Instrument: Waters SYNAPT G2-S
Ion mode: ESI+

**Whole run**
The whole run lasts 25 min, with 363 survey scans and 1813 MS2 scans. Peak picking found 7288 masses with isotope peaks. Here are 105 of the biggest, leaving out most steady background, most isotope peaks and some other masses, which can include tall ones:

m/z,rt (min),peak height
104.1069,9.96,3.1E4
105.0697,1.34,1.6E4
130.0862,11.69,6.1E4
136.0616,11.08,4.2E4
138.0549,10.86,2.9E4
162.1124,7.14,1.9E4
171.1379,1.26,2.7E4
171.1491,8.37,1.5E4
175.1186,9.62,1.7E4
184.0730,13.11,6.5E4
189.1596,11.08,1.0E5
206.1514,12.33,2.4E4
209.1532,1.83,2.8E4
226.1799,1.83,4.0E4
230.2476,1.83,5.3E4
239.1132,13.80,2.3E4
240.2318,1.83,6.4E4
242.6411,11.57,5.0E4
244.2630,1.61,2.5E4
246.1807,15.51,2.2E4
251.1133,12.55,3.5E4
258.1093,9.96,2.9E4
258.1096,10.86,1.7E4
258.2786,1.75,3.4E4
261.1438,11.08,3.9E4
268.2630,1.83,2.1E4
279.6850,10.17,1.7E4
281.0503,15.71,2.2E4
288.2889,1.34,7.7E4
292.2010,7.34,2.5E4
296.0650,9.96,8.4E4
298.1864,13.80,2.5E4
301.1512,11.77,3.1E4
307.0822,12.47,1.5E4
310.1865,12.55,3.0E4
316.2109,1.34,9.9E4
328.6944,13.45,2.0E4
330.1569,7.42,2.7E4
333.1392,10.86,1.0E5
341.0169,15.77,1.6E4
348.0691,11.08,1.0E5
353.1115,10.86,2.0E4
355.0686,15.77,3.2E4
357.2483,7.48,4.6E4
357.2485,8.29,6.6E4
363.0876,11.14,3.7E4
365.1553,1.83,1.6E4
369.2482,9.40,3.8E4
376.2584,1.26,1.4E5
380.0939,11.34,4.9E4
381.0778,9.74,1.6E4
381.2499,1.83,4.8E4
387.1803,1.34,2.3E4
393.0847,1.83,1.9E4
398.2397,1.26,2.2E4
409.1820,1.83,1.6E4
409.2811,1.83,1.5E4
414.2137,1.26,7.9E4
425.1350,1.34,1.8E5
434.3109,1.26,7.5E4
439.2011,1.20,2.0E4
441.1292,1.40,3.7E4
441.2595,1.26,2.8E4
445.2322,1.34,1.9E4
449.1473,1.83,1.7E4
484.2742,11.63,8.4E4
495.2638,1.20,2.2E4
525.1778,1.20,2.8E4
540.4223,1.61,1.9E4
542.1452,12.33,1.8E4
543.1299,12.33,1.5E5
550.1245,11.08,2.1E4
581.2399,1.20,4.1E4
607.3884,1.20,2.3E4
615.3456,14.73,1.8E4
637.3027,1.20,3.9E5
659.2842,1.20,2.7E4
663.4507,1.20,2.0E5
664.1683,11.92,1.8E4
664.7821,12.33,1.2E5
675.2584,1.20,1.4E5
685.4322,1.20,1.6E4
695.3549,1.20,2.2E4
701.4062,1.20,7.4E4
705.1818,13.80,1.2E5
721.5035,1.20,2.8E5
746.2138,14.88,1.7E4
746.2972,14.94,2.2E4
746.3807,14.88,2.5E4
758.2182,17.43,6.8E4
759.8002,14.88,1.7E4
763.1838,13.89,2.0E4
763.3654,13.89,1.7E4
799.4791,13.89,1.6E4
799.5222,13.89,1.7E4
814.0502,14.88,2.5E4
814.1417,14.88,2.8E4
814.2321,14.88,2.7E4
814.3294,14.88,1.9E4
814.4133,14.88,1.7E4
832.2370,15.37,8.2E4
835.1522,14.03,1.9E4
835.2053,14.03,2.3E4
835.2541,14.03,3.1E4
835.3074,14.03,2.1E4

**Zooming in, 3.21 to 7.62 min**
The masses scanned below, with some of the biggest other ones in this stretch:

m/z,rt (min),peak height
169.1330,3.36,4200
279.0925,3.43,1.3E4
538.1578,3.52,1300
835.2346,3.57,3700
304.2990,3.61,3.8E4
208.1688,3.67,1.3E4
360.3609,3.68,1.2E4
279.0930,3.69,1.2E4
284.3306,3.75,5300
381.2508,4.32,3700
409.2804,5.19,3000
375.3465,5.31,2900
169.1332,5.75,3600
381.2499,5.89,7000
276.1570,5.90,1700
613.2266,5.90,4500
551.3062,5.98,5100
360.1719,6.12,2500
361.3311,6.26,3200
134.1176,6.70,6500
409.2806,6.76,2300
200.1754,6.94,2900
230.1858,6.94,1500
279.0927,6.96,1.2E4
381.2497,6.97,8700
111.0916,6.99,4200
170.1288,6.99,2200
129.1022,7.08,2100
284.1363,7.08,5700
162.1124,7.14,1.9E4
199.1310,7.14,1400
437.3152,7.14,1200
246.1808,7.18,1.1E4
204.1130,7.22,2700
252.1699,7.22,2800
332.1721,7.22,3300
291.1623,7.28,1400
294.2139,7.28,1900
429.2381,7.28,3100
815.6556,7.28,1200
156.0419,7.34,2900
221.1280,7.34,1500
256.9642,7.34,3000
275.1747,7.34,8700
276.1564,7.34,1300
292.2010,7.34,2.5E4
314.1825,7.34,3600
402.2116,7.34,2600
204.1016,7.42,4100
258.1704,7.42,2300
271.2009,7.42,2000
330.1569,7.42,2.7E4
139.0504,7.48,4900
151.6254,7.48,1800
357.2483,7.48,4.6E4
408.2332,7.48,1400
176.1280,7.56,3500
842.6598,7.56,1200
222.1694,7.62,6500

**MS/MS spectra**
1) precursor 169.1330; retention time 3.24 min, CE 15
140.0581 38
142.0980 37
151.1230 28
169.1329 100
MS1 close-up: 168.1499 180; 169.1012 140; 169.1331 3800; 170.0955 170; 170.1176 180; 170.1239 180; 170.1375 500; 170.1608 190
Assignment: Best ion formula, uncertain: C9H17N2O+.

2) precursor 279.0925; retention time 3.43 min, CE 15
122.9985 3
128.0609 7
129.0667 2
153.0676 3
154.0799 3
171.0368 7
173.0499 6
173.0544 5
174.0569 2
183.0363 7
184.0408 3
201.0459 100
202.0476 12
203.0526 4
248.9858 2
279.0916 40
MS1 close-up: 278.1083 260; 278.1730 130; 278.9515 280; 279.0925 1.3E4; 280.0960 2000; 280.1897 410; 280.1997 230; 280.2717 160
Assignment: Tentatively Triphenylphosphine oxide, O=P(c1ccccc1)(c1ccccc1)c1ccccc1 (C18H15OP, [M+H]+). Confidence 0.58. Class: Benzene and substituted derivatives. A better scan would help confirm this.
Annotated peaks: 201.0459 C12H10OP+ (loss of C6H6); 279.0916 precursor
Structure candidates for C18H15OP [M+H]+, most likely first: Triphenylphosphine oxide, O=P(c1ccccc1)(c1ccccc1)c1ccccc1 (58%); something else (42%)

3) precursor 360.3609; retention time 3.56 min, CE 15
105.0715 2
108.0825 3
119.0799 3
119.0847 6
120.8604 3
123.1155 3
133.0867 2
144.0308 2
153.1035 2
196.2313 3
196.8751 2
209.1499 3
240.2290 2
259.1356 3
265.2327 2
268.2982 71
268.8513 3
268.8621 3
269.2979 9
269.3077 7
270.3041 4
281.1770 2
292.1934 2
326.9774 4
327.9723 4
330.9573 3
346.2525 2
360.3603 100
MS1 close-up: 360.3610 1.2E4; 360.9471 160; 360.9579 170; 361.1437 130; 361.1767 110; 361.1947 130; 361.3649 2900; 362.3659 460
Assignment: The ion is C25H46N+. A better scan would help confirm this.

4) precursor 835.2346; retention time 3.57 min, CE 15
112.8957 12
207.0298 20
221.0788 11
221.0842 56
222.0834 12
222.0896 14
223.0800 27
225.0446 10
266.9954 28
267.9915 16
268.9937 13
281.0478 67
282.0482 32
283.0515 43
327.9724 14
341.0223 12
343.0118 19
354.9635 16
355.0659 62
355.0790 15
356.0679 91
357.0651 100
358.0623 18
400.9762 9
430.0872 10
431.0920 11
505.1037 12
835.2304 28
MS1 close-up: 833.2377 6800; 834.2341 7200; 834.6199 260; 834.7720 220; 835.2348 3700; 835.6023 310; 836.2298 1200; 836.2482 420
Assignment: Likely siloxane background ion. Confidence 0.95. The spectrum may be mixed.

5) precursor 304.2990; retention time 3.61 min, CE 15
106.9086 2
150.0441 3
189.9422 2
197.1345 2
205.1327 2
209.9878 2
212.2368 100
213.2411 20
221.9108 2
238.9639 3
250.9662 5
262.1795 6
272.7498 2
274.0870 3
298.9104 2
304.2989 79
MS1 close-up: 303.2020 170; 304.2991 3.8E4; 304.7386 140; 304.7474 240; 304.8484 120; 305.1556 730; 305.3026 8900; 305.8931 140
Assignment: [M]+ of C21H38N; a weak lead is Benzododecinium, CCCCCCCCCCCC[N+](C)(C)Cc1ccccc1 or something close to it. Confidence 0.56. Class: Benzene and substituted derivatives.
Annotated peaks: 212.2368 C14H30N+ (loss of C7H8); 304.2989 precursor

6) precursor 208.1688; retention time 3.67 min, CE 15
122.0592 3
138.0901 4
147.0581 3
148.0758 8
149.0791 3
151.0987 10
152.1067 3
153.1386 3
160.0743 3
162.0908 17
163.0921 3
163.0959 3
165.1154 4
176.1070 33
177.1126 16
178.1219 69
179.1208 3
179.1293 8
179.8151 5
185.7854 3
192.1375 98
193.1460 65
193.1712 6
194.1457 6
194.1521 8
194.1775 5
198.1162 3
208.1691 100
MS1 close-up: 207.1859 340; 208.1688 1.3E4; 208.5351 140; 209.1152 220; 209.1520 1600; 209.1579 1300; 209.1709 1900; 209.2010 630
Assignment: Ion C13H22NO+, likely [M+H]+ of C13H21NO; structure open. A better scan would help confirm this. Confidence 0.71.
Annotated peaks: 151.0987 C9H13NO+•; 178.1219 C11H16NO+ (loss of C2H6); 192.1375 C12H18NO+ (loss of CH4); 193.1460 C12H19NO+•; 208.1691 precursor

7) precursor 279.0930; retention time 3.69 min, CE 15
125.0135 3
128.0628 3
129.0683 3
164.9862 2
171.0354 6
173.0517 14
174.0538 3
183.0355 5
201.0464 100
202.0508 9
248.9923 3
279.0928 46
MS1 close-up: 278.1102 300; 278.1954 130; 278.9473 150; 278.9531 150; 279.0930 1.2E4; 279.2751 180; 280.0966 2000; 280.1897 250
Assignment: Tentatively Triphenylphosphine oxide, O=P(c1ccccc1)(c1ccccc1)c1ccccc1 (C18H15OP, [M+H]+). Confidence 0.54. Class: Benzene and substituted derivatives. A better scan would help confirm this.
Annotated peaks: 201.0464 C12H10OP+ (loss of C6H6); 279.0928 precursor
Structure candidates for C18H15OP [M+H]+, most likely first: Triphenylphosphine oxide, O=P(c1ccccc1)(c1ccccc1)c1ccccc1 (54%); something else (46%)

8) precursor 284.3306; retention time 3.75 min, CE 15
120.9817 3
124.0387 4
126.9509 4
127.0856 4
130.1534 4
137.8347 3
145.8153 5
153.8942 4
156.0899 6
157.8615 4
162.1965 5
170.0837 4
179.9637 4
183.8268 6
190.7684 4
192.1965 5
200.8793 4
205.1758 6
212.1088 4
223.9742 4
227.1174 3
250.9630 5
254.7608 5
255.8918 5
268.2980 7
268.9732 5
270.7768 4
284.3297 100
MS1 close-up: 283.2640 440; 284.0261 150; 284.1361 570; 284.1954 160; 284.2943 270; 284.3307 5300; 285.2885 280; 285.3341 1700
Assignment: Best ion formula, uncertain: C19H42N+.

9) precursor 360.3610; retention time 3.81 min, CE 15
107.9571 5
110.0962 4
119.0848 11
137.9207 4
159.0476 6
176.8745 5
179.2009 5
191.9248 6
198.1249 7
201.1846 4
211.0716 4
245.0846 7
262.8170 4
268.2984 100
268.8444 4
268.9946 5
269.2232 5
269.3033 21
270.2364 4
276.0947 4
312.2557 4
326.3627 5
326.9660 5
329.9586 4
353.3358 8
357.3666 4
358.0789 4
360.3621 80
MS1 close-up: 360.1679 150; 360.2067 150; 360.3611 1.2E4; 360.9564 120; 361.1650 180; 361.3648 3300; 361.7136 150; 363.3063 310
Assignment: Best ion formula, uncertain: C25H46N+.

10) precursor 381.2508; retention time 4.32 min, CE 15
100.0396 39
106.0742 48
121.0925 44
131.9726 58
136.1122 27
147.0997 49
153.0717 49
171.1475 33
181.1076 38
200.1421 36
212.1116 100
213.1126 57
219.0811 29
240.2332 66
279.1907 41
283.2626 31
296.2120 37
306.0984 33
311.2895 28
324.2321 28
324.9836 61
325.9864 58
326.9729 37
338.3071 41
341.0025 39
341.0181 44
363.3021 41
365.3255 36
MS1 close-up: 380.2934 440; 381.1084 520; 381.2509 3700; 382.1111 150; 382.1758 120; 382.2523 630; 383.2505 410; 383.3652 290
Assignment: Mass differences fit C2H8NO4P to 240.2332. Small ions: 136.1122 C9H14N+, 100.0396 C4H6NO2+. Formula: undetermined. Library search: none.

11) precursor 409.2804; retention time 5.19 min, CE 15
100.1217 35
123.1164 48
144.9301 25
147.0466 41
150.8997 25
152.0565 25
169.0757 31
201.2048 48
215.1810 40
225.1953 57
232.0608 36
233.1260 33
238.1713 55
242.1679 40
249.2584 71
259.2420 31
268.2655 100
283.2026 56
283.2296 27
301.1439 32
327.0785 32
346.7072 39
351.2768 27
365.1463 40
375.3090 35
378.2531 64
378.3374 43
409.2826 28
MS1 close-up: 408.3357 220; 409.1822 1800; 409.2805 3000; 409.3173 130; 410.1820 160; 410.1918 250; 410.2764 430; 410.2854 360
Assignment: Small ions: 123.1164 C9H15+. Formula: undetermined. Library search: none. The spectrum may be mixed.

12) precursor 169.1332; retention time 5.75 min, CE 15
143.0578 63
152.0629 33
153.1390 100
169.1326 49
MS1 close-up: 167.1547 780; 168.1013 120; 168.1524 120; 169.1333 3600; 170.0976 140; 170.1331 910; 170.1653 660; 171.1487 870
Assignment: Best ion formula, uncertain: C9H17N2O+.

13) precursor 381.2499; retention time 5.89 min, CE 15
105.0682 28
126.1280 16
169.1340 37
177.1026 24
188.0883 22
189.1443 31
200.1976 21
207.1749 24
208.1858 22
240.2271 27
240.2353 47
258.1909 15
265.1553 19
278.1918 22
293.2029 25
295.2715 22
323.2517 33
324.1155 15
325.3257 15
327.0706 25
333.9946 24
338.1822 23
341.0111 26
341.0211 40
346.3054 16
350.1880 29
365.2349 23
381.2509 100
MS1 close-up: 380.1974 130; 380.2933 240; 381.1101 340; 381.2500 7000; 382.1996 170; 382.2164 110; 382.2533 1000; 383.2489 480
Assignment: Small ions: 169.1340 C9H17N2O+, 126.1280 C8H16N+. Formula: undetermined. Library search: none.

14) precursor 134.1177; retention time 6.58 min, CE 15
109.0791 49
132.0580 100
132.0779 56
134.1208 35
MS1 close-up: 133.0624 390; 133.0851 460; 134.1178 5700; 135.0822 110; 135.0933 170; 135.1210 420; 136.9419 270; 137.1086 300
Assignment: Best ion formula, uncertain: C6H16NO2+. A better scan would help confirm this. Much of the strong signal is not assigned to this ion.

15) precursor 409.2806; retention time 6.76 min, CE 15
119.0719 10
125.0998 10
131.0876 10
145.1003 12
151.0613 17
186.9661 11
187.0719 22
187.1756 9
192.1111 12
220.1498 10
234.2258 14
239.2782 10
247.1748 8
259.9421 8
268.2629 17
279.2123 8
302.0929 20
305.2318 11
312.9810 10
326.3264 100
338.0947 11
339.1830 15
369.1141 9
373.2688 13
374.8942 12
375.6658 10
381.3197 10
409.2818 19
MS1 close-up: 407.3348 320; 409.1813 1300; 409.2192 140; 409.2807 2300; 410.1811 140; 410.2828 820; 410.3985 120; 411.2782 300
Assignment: Small ions: 151.0613 C6H7N4O+. Formula: undetermined. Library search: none. The spectrum may be mixed.

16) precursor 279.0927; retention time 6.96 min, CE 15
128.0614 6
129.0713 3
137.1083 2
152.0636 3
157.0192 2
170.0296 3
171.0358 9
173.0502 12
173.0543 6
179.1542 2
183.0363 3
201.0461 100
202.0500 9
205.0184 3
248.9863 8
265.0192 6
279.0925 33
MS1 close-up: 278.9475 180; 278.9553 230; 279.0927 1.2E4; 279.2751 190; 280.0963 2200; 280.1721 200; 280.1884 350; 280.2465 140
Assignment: Tentatively Triphenylphosphine oxide, O=P(c1ccccc1)(c1ccccc1)c1ccccc1 (C18H15OP, [M+H]+). Confidence 0.54. Class: Benzene and substituted derivatives. A better scan would help confirm this.
Annotated peaks: 201.0461 C12H10OP+ (loss of C6H6); 279.0925 precursor
Structure candidates for C18H15OP [M+H]+, most likely first: Triphenylphosphine oxide, O=P(c1ccccc1)(c1ccccc1)c1ccccc1 (54%); something else (46%)

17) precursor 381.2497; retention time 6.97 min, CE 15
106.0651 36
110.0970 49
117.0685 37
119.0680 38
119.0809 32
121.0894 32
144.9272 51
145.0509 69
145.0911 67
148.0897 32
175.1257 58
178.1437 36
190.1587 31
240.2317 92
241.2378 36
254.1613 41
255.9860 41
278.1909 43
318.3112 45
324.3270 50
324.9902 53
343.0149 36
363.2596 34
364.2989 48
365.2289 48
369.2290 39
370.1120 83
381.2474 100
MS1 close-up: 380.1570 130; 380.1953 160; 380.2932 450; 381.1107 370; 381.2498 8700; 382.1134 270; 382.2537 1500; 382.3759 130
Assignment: Mass differences fit C2H8NO4P to 240.2317. Small ions: 145.0509 C7H5N4+, 119.0809 C4H11N2O2+, 110.0970 C7H12N+, 106.0651 C7H8N+. Formula: undetermined. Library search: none.

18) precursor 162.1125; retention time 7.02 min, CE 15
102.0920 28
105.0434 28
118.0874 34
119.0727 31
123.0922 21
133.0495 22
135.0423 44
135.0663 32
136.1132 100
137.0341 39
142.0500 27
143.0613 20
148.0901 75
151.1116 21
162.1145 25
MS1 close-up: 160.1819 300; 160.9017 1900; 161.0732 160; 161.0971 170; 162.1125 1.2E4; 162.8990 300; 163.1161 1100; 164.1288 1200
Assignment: Best ion formula, uncertain: C7H16NO3+. This ion alone may not settle the call. Much of the strong signal is not assigned to this ion.

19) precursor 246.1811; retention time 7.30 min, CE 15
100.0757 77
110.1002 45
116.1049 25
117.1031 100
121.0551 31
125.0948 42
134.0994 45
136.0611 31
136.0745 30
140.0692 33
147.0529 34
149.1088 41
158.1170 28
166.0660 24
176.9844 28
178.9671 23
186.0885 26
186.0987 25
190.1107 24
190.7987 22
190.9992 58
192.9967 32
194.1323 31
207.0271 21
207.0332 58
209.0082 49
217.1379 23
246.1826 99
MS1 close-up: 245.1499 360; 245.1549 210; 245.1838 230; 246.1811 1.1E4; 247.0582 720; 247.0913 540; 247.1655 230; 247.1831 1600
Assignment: Small ions: 100.0757 C5H10NO+. Formula: undetermined. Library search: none.

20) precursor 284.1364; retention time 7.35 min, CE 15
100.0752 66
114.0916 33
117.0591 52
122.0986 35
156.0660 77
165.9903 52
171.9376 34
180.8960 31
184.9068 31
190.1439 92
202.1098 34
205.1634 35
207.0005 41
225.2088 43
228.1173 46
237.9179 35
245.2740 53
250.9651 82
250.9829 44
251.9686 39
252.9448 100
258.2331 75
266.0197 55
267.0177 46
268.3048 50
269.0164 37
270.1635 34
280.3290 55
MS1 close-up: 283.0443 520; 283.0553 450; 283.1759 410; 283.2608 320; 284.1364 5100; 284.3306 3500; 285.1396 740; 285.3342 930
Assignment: Small ions: 114.0916 C6H12NO+. Formula: undetermined. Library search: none. The spectrum may be mixed.

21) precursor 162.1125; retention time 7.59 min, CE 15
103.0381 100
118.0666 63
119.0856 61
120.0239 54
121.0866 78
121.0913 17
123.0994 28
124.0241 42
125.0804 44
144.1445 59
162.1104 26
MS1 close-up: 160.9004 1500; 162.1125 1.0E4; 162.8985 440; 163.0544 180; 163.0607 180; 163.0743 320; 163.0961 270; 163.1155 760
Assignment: Best ion formula, uncertain: C7H16NO3+. Much of the strong signal is not assigned to this ion.

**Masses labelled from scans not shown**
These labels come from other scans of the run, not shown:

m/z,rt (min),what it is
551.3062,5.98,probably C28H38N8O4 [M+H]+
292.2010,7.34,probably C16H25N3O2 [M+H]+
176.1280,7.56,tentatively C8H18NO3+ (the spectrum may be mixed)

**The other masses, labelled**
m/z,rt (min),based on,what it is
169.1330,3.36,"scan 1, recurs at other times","tentatively C9H17N2O+ (perhaps background, or a peak's tail)"
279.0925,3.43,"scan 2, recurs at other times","tentatively Triphenylphosphine oxide, C18H15OP [M+H]+, usually a lab contaminant (perhaps background, or a peak's tail)"
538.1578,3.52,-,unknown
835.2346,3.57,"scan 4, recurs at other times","probably a siloxane background ion (perhaps background, or a peak's tail)"
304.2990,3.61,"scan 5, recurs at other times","tentatively Benzododecinium or an isomer, C21H38N [M]+, usually a lab contaminant (perhaps background, or a peak's tail)"
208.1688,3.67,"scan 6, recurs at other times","probably C13H21NO [M+H]+ (perhaps background, or a peak's tail)"
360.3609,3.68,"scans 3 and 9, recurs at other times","probably C25H46N+ (perhaps background, or a peak's tail)"
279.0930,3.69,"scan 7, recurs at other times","tentatively Triphenylphosphine oxide, C18H15OP [M+H]+, usually a lab contaminant (perhaps background, or a peak's tail)"
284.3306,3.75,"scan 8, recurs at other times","tentatively C19H42N+ (perhaps background, or a peak's tail)"
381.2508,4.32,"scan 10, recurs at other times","unknown (perhaps background, or a peak's tail)"
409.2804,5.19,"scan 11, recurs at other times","unknown (perhaps background, or a peak's tail)"
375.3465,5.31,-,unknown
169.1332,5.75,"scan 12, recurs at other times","tentatively C9H17N2O+ (perhaps background, or a peak's tail)"
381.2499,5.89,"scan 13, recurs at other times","unknown (perhaps background, or a peak's tail)"
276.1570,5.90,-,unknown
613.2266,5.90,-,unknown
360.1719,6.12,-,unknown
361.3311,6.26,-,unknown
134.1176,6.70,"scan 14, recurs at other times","tentatively C6H16NO2+ (the spectrum may be mixed) (perhaps background, or a peak's tail)"
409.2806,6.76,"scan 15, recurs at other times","unknown (perhaps background, or a peak's tail)"
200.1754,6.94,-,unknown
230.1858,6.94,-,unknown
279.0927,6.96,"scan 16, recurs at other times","tentatively Triphenylphosphine oxide, C18H15OP [M+H]+, usually a lab contaminant (perhaps background, or a peak's tail)"
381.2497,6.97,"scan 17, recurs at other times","unknown (perhaps background, or a peak's tail)"
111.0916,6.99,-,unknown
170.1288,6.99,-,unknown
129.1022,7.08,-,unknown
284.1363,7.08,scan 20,unknown
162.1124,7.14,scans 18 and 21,tentatively C7H16NO3+ (the spectrum may be mixed)
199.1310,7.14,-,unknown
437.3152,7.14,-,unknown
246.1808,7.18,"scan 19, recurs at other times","unknown (perhaps background, or a peak's tail)"
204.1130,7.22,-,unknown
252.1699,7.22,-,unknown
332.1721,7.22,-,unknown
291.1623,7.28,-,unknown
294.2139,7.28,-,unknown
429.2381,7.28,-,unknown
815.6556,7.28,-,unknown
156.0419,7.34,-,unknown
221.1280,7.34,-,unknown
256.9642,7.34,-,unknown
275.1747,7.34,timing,probably [M+H-NH3]+ of the molecule that gives 292.2010 (C16H25N3O2)
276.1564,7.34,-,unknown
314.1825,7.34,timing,probably [M+Na]+ of the molecule that gives 292.2010 (C16H25N3O2)
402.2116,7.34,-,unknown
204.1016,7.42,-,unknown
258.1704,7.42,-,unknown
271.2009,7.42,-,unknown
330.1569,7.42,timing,probably [M+K]+ of the molecule that gives 292.2010 (C16H25N3O2)
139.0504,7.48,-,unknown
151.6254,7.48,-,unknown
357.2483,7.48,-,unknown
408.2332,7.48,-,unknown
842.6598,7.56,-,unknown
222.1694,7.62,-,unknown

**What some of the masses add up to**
- At 7.34 min, 4 masses probably come from one molecule, C16H25N3O2: 292.2010 [M+H]+, 314.1825 [M+Na]+, 330.1569 [M+K]+ and 275.1747 [M+H-NH3]+.